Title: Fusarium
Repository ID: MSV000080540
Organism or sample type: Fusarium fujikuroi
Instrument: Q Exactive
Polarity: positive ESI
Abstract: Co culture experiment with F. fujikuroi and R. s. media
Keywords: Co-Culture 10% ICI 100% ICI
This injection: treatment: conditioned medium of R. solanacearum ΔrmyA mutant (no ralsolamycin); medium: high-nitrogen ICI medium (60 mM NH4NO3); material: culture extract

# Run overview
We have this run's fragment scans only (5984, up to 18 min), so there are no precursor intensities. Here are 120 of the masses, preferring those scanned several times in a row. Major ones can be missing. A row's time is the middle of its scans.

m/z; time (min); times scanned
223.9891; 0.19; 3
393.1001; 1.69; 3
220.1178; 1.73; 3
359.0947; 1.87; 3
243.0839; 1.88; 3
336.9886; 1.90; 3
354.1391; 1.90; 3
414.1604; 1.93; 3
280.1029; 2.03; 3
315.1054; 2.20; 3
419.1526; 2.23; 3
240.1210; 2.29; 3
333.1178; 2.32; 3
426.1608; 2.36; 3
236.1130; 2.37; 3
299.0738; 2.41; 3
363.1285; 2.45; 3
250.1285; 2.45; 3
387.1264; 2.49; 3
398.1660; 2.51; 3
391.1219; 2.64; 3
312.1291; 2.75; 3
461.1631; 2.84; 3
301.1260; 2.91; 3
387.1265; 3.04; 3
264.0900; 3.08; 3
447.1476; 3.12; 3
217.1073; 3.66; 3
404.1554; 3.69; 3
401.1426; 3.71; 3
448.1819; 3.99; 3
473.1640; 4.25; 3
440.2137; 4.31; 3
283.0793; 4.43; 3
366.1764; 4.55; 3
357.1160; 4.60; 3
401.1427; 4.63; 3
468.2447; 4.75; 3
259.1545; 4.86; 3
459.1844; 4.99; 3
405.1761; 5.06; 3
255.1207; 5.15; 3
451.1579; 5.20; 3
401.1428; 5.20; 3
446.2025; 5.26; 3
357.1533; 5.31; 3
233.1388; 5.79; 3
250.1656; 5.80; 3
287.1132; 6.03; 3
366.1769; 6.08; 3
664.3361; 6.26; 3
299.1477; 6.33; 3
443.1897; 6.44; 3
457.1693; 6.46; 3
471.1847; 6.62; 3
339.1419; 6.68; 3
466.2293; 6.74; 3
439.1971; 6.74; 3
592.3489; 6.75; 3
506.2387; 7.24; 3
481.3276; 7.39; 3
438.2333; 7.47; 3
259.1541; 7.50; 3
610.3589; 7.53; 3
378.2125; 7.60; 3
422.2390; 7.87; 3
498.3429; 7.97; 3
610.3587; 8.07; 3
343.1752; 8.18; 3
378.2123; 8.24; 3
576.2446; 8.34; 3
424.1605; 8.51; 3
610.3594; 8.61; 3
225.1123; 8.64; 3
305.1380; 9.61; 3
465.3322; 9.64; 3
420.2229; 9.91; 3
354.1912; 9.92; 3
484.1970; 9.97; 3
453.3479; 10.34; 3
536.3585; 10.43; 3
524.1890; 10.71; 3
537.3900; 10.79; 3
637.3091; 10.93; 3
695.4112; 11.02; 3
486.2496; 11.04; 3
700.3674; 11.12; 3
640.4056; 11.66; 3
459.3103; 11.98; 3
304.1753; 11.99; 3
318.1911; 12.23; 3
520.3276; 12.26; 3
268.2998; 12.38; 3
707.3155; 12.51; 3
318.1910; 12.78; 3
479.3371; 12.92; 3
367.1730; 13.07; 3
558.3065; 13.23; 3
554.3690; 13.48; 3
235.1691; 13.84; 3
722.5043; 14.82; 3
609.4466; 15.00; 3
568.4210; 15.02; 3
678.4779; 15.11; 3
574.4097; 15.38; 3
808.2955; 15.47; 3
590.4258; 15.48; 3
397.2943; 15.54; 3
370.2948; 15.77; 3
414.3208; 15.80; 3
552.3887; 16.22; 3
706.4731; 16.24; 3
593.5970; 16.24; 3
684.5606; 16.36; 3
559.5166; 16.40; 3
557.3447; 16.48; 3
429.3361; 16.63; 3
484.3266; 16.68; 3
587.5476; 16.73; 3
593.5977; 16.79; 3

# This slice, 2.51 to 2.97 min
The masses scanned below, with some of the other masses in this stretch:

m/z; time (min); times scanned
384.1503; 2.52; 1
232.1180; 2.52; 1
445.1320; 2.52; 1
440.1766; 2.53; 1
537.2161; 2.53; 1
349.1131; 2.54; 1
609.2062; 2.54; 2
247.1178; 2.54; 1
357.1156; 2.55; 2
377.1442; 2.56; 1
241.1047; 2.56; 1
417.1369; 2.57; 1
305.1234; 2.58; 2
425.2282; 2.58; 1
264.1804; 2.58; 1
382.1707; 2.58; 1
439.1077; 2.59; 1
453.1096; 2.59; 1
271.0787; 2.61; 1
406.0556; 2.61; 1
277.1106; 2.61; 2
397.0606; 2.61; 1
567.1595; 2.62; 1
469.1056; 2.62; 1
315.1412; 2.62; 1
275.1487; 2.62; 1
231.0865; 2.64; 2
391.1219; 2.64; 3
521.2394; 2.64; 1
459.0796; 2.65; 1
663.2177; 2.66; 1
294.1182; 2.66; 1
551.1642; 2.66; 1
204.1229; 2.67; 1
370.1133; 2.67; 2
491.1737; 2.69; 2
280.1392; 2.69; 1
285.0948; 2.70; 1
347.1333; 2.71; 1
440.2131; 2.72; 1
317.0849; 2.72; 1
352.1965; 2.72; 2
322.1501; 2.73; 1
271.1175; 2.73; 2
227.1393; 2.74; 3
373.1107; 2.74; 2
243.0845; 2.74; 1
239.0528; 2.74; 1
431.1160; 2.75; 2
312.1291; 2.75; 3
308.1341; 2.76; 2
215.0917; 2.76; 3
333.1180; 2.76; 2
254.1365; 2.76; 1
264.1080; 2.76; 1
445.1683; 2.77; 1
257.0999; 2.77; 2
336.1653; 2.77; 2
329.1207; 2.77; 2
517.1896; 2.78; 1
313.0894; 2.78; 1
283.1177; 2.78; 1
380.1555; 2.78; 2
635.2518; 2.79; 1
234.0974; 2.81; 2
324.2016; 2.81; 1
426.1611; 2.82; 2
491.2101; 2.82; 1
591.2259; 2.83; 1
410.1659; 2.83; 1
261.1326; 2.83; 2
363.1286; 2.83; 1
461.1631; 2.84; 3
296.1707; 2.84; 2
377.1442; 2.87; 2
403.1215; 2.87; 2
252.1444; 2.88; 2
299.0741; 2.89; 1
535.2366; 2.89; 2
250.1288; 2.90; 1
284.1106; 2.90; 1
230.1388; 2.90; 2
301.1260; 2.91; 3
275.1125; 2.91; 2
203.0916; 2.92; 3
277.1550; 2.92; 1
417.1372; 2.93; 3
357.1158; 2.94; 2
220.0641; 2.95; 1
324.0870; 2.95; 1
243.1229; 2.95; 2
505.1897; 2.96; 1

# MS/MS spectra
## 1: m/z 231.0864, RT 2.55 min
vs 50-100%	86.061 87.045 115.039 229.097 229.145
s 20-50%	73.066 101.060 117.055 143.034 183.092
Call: Small ions: 117.055 C5H9O3+, 115.039 C5H7O3+, 101.060 C5H9O2+, 87.045 C4H7O2+, 86.061 C4H8NO+, 73.066 C4H9O+. Formula: undetermined. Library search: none.

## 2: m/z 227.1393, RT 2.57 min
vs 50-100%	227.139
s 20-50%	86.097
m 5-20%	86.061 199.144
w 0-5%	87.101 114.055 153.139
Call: Composition C11H19N2O3+; not identified further.
Assigned peaks: 86.061 = C4H8NO+ | 86.097 = C5H12N+ | 114.055 = C5H8NO2+ | 153.139 = C9H17N2+ (loss of C2H2O3) | 199.144 = C10H19N2O2+ (loss of CO) | 227.139 = C11H19N2O3+ (precursor)

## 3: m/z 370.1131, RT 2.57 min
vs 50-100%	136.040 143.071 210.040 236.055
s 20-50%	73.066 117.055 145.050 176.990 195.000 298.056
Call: Small ions: 117.055 C5H9O3+, 73.066 C4H9O+. Candidate ion formulas, none certain: C17H24NO4S2+ 0.17. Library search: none.

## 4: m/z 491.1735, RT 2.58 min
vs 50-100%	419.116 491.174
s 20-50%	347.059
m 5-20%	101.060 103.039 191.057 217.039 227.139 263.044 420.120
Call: Small ions: 103.039 C4H7O3+, 101.060 C5H9O2+. Formula: undetermined. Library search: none.

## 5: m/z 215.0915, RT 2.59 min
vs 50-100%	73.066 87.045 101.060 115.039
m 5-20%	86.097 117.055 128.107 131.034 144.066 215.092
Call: Small ions: 144.066 C6H10NO3+, 117.055 C5H9O3+, 115.039 C5H7O3+, 101.060 C5H9O2+, 87.045 C4H7O2+, 73.066 C4H9O+. Formula: undetermined. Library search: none.

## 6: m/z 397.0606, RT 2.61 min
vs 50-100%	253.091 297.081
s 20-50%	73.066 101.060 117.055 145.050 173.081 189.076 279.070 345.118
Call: Candidate ion formulas, none certain: C13H17O14+ 0.68; C17H17O9S+ 0.15. Under C13H17O14+: peaks explained: 297.081 C10H17O10+, 279.070 C10H15O9+, 189.076 C8H13O5+, 173.081 C8H13O4+, 145.050 C6H9O4+, 117.055 C5H9O3+, 101.060 C5H9O2+, 73.066 C4H9O+. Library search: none.

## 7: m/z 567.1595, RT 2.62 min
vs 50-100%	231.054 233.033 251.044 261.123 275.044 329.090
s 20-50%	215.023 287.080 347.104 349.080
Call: Formula: undetermined. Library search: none.

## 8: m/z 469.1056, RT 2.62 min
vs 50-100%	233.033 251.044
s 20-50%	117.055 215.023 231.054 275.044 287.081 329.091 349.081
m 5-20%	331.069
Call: Small ions: 117.055 C5H9O3+. Formula: undetermined. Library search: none.

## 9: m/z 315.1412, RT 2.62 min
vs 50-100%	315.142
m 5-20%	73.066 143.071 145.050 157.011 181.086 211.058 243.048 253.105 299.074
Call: Small ions: 73.066 C4H9O+. Formula: undetermined. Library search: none.

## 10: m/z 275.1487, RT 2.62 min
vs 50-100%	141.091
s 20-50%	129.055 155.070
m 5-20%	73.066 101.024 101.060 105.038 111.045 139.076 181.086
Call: Tentative composition C13H23O6+.
Assigned peaks: 73.066 = C4H9O+ | 101.024 = C4H5O3+ | 101.060 = C5H9O2+ | 111.045 = C6H7O2+ | 129.055 = C6H9O3+ | 139.076 = C8H11O2+ | 141.091 = C8H13O2+ | 155.070 = C8H11O3+ | 181.086 = C10H13O3+

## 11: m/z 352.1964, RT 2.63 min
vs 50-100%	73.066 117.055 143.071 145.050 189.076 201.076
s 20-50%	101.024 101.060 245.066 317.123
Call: Small ions: 117.055 C5H9O3+, 101.060 C5H9O2+, 101.024 C4H5O3+, 73.066 C4H9O+. Formula: undetermined. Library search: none.

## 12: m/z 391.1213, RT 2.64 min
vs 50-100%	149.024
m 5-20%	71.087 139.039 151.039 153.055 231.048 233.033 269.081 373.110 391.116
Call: Small ions: 71.087 C5H11+. Formula: undetermined. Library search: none.

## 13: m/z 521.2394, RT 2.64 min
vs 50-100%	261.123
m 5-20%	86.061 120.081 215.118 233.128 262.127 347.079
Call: Composition C28H33N4O6+; not identified further. Likely class: Carboxylic acids and derivatives.
Assigned peaks: 86.061 = C4H8NO+ | 120.081 = C8H10N+ | 215.118 = C13H15N2O+ | 233.128 = C13H17N2O2+ | 261.123 = C14H17N2O3+ | 347.079 = C18H11N4O4+

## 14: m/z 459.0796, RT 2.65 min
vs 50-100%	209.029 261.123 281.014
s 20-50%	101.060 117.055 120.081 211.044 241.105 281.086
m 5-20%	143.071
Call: Small ions: 120.081 C8H10N+, 117.055 C5H9O3+, 101.060 C5H9O2+. Often a marker: 120.081 (phenylalanine immonium); isomers are possible. Formula: undetermined. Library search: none.

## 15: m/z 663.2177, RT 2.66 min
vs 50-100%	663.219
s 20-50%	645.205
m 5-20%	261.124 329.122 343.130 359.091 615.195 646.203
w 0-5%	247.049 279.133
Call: Formula: undetermined. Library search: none.

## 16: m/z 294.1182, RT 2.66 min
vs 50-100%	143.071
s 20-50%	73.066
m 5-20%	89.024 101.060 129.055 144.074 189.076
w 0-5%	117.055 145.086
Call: Ion C11H20NO8+, likely [M+NH4]+ of C11H16O8; structure open.
Assigned peaks: 73.066 = C4H9O+ | 89.024 = C3H5O3+ | 101.060 = C5H9O2+ | 117.055 = C5H9O3+ | 129.055 = C6H9O3+ | 145.086 = C7H13O3+ | 189.076 = C8H13O5+

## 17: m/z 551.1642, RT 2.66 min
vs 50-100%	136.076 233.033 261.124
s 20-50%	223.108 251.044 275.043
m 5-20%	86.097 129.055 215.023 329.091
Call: Small ions: 129.055 C6H9O3+, 86.097 C5H12N+. Often a marker: 86.097 (leucine or isoleucine immonium); isomers are possible. Formula: undetermined. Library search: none.

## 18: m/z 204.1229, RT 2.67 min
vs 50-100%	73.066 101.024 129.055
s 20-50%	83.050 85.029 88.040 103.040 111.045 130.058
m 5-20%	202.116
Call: Composition C9H18NO4+; not identified further.
Assigned peaks: 73.066 = C4H9O+ | 83.050 = C5H7O+ | 85.029 = C4H5O2+ | 88.040 = C3H6NO2+ | 101.024 = C4H5O3+ | 103.040 = C4H7O3+ | 111.045 = C6H7O2+ | 129.055 = C6H9O3+ (loss of C3H9NO)

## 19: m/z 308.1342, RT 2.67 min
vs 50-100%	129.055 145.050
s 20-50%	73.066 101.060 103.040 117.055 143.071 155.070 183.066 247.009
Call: Ion C12H22NO8+, likely [M+NH4]+ of C12H18O8; structure open.
Assigned peaks: 73.066 = C4H9O+ | 101.060 = C5H9O2+ | 103.040 = C4H7O3+ | 117.055 = C5H9O3+ | 129.055 = C6H9O3+ | 145.050 = C6H9O4+ | 155.070 = C8H11O3+ | 183.066 = C9H11O4+

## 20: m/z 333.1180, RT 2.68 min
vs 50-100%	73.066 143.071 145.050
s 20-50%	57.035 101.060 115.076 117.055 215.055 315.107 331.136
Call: Tentative composition C14H21O9+.
Assigned peaks: 57.035 = C3H5O+ | 73.066 = C4H9O+ | 101.060 = C5H9O2+ | 115.076 = C6H11O2+ | 117.055 = C5H9O3+ | 145.050 = C6H9O4+ | 215.055 = C9H11O6+ | 315.107 = C14H19O8+ (loss of H2O)

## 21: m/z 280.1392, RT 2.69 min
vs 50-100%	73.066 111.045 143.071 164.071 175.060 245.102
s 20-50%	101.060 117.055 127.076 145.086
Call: Tentative composition C11H22NO7+. A better scan would help confirm this.
Assigned peaks: 73.066 = C4H9O+ | 101.060 = C5H9O2+ | 111.045 = C6H7O2+ | 117.055 = C5H9O3+ | 127.076 = C7H11O2+ | 145.086 = C7H13O3+ | 164.071 = C9H10NO2+ | 175.060 = C7H11O5+ | 245.102 = C11H17O6+ (loss of H2O + NH3)

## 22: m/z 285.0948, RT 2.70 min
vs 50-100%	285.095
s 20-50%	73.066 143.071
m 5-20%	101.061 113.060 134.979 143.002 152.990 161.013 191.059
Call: Small ions: 101.061 C5H9O2+, 73.066 C4H9O+. Formula: undetermined. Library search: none.

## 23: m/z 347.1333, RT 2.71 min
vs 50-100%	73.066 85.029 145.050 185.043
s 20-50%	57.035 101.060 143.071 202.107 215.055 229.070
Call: Ion C15H23O9+, likely [M+H]+ of C15H22O9; structure open.
Assigned peaks: 57.035 = C3H5O+ | 73.066 = C4H9O+ | 85.029 = C4H5O2+ | 101.060 = C5H9O2+ | 145.050 = C6H9O4+ | 215.055 = C9H11O6+

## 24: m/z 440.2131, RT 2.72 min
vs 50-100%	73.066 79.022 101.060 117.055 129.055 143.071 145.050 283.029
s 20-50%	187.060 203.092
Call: Small ions: 117.055 C5H9O3+, 101.060 C5H9O2+, 73.066 C4H9O+. Formula: undetermined. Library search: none.

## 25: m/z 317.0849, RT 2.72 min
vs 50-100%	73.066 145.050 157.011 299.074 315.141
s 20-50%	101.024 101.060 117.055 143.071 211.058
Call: Tentative composition C11H18NaO9+. This ion alone may not settle the call.
Assigned peaks: 73.066 = C4H9O+ | 101.024 = C4H5O3+ | 101.060 = C5H9O2+ | 117.055 = C5H9O3+ | 145.050 = C6H9O4+ | 157.011 = C4H6NaO5+ | 211.058 = C8H12NaO5+ | 299.074 = C11H16NaO8+ (loss of H2O)

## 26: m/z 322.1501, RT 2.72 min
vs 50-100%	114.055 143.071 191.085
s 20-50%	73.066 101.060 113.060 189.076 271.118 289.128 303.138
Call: Small ions: 114.055 C5H8NO2+, 101.060 C5H9O2+, 73.066 C4H9O+. Formula: undetermined. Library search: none.

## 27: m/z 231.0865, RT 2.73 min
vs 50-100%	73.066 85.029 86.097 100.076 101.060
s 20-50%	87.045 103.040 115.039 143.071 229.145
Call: Mass differences fit C6H10O4 to 85.029. Small ions: 115.039 C5H7O3+, 103.040 C4H7O3+, 101.060 C5H9O2+, 100.076 C5H10NO+, 87.045 C4H7O2+, 85.029 C4H5O2+, 73.066 C4H9O+. Formula: undetermined. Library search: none.

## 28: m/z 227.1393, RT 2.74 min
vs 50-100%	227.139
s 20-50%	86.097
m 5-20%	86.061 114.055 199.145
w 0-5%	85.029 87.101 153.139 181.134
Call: Composition C11H19N2O3+; not identified further.
Assigned peaks: 85.029 = C4H5O2+ | 86.061 = C4H8NO+ | 86.097 = C5H12N+ | 114.055 = C5H8NO2+ | 153.139 = C9H17N2+ (loss of C2H2O3) | 181.134 = C10H17N2O+ (loss of CH2O2) | 199.145 = C10H19N2O2+ (loss of CO) | 227.139 = C11H19N2O3+ (precursor)

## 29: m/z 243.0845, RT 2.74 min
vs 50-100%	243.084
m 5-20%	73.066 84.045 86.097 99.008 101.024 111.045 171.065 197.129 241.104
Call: Small ions: 101.024 C4H5O3+, 84.045 C4H6NO+, 73.066 C4H9O+. Often a marker: 84.045 (glutamate or glutamine fragment); isomers are possible. Formula: undetermined. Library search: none.

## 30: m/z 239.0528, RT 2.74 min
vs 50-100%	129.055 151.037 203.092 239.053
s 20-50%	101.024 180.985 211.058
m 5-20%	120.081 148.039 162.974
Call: Mass differences fit CO to 211.058. Small ions: 101.024 C4H5O3+. Formula: undetermined. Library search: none.

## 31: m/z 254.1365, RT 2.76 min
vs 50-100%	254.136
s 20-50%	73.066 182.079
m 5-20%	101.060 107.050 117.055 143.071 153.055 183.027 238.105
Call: Small ions: 117.055 C5H9O3+, 101.060 C5H9O2+, 73.066 C4H9O+. Formula: undetermined. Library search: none.

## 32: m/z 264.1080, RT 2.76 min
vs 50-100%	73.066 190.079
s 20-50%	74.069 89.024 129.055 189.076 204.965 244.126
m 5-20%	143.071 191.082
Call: Ion C10H18NO7+, likely [M+NH4]+ of C10H14O7; structure open. A better scan would help confirm this.
Assigned peaks: 73.066 = C4H9O+ | 89.024 = C3H5O3+ | 129.055 = C6H9O3+ | 189.076 = C8H13O5+ (loss of C2H5NO2)

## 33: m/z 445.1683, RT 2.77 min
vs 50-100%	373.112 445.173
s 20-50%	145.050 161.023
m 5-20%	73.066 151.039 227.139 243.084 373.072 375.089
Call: Small ions: 73.066 C4H9O+. Formula: undetermined. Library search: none.

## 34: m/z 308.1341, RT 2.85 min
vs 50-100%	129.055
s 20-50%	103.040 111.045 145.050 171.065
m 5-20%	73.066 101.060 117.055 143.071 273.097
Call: Ion C12H22NO8+, likely [M+NH4]+ of C12H18O8; structure open.
Assigned peaks: 73.066 = C4H9O+ | 101.060 = C5H9O2+ | 103.040 = C4H7O3+ | 111.045 = C6H7O2+ | 117.055 = C5H9O3+ | 129.055 = C6H9O3+ | 145.050 = C6H9O4+ | 171.065 = C8H11O4+ | 273.097 = C12H17O7+ (loss of H2O + NH3)

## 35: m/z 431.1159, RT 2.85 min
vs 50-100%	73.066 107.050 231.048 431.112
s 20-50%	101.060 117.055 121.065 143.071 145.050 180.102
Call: Candidate ion formulas, none certain: C18H24KN4O4S+ 0.63. The first would be C18H24N4O4S as [M+K]+. Under C18H24KN4O4S+: fragments: 231.048 C13H11O2S+, 180.102 C10H14NO2+, 121.065 C8H9O+, 117.055 C5H9O3+, 107.050 C7H7O+, 101.060 C5H9O2+, 73.066 C4H9O+. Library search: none.

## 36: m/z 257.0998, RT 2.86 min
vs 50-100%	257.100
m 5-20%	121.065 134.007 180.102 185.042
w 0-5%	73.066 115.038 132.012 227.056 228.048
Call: Tentative composition C10H18NaO6+. This ion alone may not settle the call.

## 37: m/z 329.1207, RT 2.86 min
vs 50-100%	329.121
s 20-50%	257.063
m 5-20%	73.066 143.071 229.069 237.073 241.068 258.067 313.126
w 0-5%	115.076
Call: Elutes with scan 23, and the two masses fit one molecule, C15H22O9, as [M+H]+ there and [M+H-H2O]+ here. From this scan alone: Tentative composition C13H22NaO8+.
Assigned peaks: 73.066 = C4H9O+ | 115.076 = C6H11O2+ | 229.069 = C8H14NaO6+ | 237.073 = C10H14NaO5+ (loss of C3H8O3) | 241.068 = C9H14NaO6+ (loss of C4H8O2) | 257.063 = C9H14NaO7+ (loss of C4H8O) | 329.121 = C13H22NaO8+ (precursor)

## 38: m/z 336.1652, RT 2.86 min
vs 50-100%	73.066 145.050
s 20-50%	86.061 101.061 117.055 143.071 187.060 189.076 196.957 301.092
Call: Small ions: 117.055 C5H9O3+, 101.061 C5H9O2+, 86.061 C4H8NO+, 73.066 C4H9O+. Formula: undetermined. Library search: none.

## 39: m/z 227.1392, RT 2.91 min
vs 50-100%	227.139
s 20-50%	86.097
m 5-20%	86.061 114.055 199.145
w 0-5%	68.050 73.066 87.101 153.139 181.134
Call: Ion C11H19N2O3+, likely [M+H]+ of C11H18N2O3; structure open.
Candidates for C11H18N2O3 [M+H]+, with the chance of each: CCC(C)C1NC(=O)C2C(O)CCN2C1=O, p=0.06 | CC(C)CC1NC(=O)C2C(O)CCN2C1=O, p=0.04 | something else, p=0.90
Assigned peaks: 68.050 = C4H6N+ | 73.066 = C4H9O+ | 86.061 = C4H8NO+ | 86.097 = C5H12N+ | 114.055 = C5H8NO2+ | 153.139 = C9H17N2+ (loss of C2H2O3) | 181.134 = C10H17N2O+ (loss of CH2O2) | 199.145 = C10H19N2O2+ (loss of CO) | 227.139 = C11H19N2O3+ (precursor)

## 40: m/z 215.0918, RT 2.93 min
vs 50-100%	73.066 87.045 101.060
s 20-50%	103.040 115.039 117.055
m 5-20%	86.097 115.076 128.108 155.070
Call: Level 4: C10H15O5+.
Assigned peaks: 73.066 = C4H9O+ | 87.045 = C4H7O2+ | 101.060 = C5H9O2+ | 103.040 = C4H7O3+ | 115.039 = C5H7O3+ | 115.076 = C6H11O2+ | 117.055 = C5H9O3+ (loss of C5H6O2) | 155.070 = C8H11O3+ (loss of C2H4O2)

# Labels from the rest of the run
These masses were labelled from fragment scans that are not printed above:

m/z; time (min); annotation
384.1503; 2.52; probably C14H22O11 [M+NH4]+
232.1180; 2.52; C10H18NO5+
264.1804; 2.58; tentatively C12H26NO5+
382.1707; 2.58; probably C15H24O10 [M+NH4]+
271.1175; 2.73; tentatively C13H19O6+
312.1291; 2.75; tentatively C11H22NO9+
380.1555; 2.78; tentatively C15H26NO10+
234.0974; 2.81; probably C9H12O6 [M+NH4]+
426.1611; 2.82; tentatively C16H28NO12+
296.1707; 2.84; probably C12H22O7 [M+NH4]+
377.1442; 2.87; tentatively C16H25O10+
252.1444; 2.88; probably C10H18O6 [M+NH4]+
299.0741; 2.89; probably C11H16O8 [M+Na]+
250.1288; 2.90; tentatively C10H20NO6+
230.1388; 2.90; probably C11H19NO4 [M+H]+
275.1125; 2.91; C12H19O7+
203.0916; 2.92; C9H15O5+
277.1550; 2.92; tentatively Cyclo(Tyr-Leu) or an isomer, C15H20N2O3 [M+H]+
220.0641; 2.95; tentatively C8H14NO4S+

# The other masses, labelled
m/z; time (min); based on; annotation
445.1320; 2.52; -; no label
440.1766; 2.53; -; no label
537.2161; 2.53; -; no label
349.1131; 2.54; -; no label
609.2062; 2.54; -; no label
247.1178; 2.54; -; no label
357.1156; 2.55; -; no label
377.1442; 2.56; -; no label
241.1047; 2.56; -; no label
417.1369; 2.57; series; likely a PEG-type polymer or detergent, one of a series with steps of C2H4O
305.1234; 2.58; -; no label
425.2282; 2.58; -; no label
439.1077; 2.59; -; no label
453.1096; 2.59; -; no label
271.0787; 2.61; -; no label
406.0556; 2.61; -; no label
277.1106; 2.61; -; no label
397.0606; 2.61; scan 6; no label
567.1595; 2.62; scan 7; no label
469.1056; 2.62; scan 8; no label
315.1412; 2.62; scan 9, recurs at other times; no label (perhaps background, or a peak's tail)
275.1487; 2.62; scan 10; tentatively C13H23O6+
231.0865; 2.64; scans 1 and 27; no label
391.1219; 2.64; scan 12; no label
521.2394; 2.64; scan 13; C28H33N4O6+
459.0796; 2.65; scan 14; no label
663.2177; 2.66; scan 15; no label
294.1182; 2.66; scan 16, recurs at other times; probably C11H16O8 [M+NH4]+ (perhaps background, or a peak's tail)
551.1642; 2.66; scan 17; no label
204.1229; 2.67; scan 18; C9H18NO4+
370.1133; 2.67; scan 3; no label
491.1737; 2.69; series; likely a PEG-type polymer or detergent, one of a series with steps of C2H4O
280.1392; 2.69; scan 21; tentatively C11H22NO7+
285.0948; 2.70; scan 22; no label
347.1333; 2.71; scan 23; probably C15H22O9 [M+H]+
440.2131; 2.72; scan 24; no label
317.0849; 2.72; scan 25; tentatively C11H18NaO9+
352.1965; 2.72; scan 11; no label
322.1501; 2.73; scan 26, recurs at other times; no label (perhaps background, or a peak's tail)
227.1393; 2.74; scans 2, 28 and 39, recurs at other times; probably C11H18N2O3 [M+H]+ (perhaps background, or a peak's tail)
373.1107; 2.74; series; likely a PEG-type polymer or detergent, one of a series with steps of C2H4O
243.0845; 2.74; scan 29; no label
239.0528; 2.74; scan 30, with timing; probably [M+Na]+ of the molecule that gives 234.0974 (C9H12O6)
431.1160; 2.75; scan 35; no label
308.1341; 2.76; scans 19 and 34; probably C12H18O8 [M+NH4]+
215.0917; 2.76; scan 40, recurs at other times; C10H15O5+ (perhaps background, or a peak's tail)
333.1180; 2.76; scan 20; tentatively C14H21O9+
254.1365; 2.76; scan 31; no label
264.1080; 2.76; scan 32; probably C10H14O7 [M+NH4]+
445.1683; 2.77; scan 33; no label
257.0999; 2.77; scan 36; tentatively C10H18NaO6+
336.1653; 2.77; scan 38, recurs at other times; no label (perhaps background, or a peak's tail)
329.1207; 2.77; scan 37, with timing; tentatively C13H22NaO8+, though it may just be [M+H-H2O]+ of the molecule that gives 347.1333 (C15H22O9)
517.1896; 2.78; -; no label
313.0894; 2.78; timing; probably [M+Na]+ of the molecule that gives 308.1341 (C12H18O8)
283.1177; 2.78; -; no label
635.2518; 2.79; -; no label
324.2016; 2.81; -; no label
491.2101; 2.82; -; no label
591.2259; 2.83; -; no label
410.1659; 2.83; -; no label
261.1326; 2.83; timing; probably [M+H-H2O]+ of the molecule that gives 296.1707 (C12H22O7)
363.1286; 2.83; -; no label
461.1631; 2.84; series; likely a PEG-type polymer or detergent, one of a series with steps of C2H4O
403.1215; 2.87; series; likely a PEG-type polymer or detergent, one of a series with steps of C2H4O
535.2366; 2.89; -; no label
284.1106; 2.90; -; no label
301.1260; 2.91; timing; probably [M+Na]+ of the molecule that gives 296.1707 (C12H22O7)
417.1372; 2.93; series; likely a PEG-type polymer or detergent, one of a series with steps of C2H4O
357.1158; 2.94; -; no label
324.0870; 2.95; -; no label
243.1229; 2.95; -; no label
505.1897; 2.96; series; likely a PEG-type polymer or detergent, one of a series with steps of C2H4O

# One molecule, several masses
- At 2.76 min, 2 masses probably come from one molecule, C12H18O8: 308.1341 [M+NH4]+ and 313.0894 [M+Na]+.
- At 2.81 min, 2 masses probably come from one molecule, C9H12O6: 234.0974 [M+NH4]+ and 239.0528 [M+Na]+.
- At 2.84 min, 3 masses probably come from one molecule, C12H22O7: 296.1707 [M+NH4]+, 301.1260 [M+Na]+ and 261.1326 [M+H-H2O]+.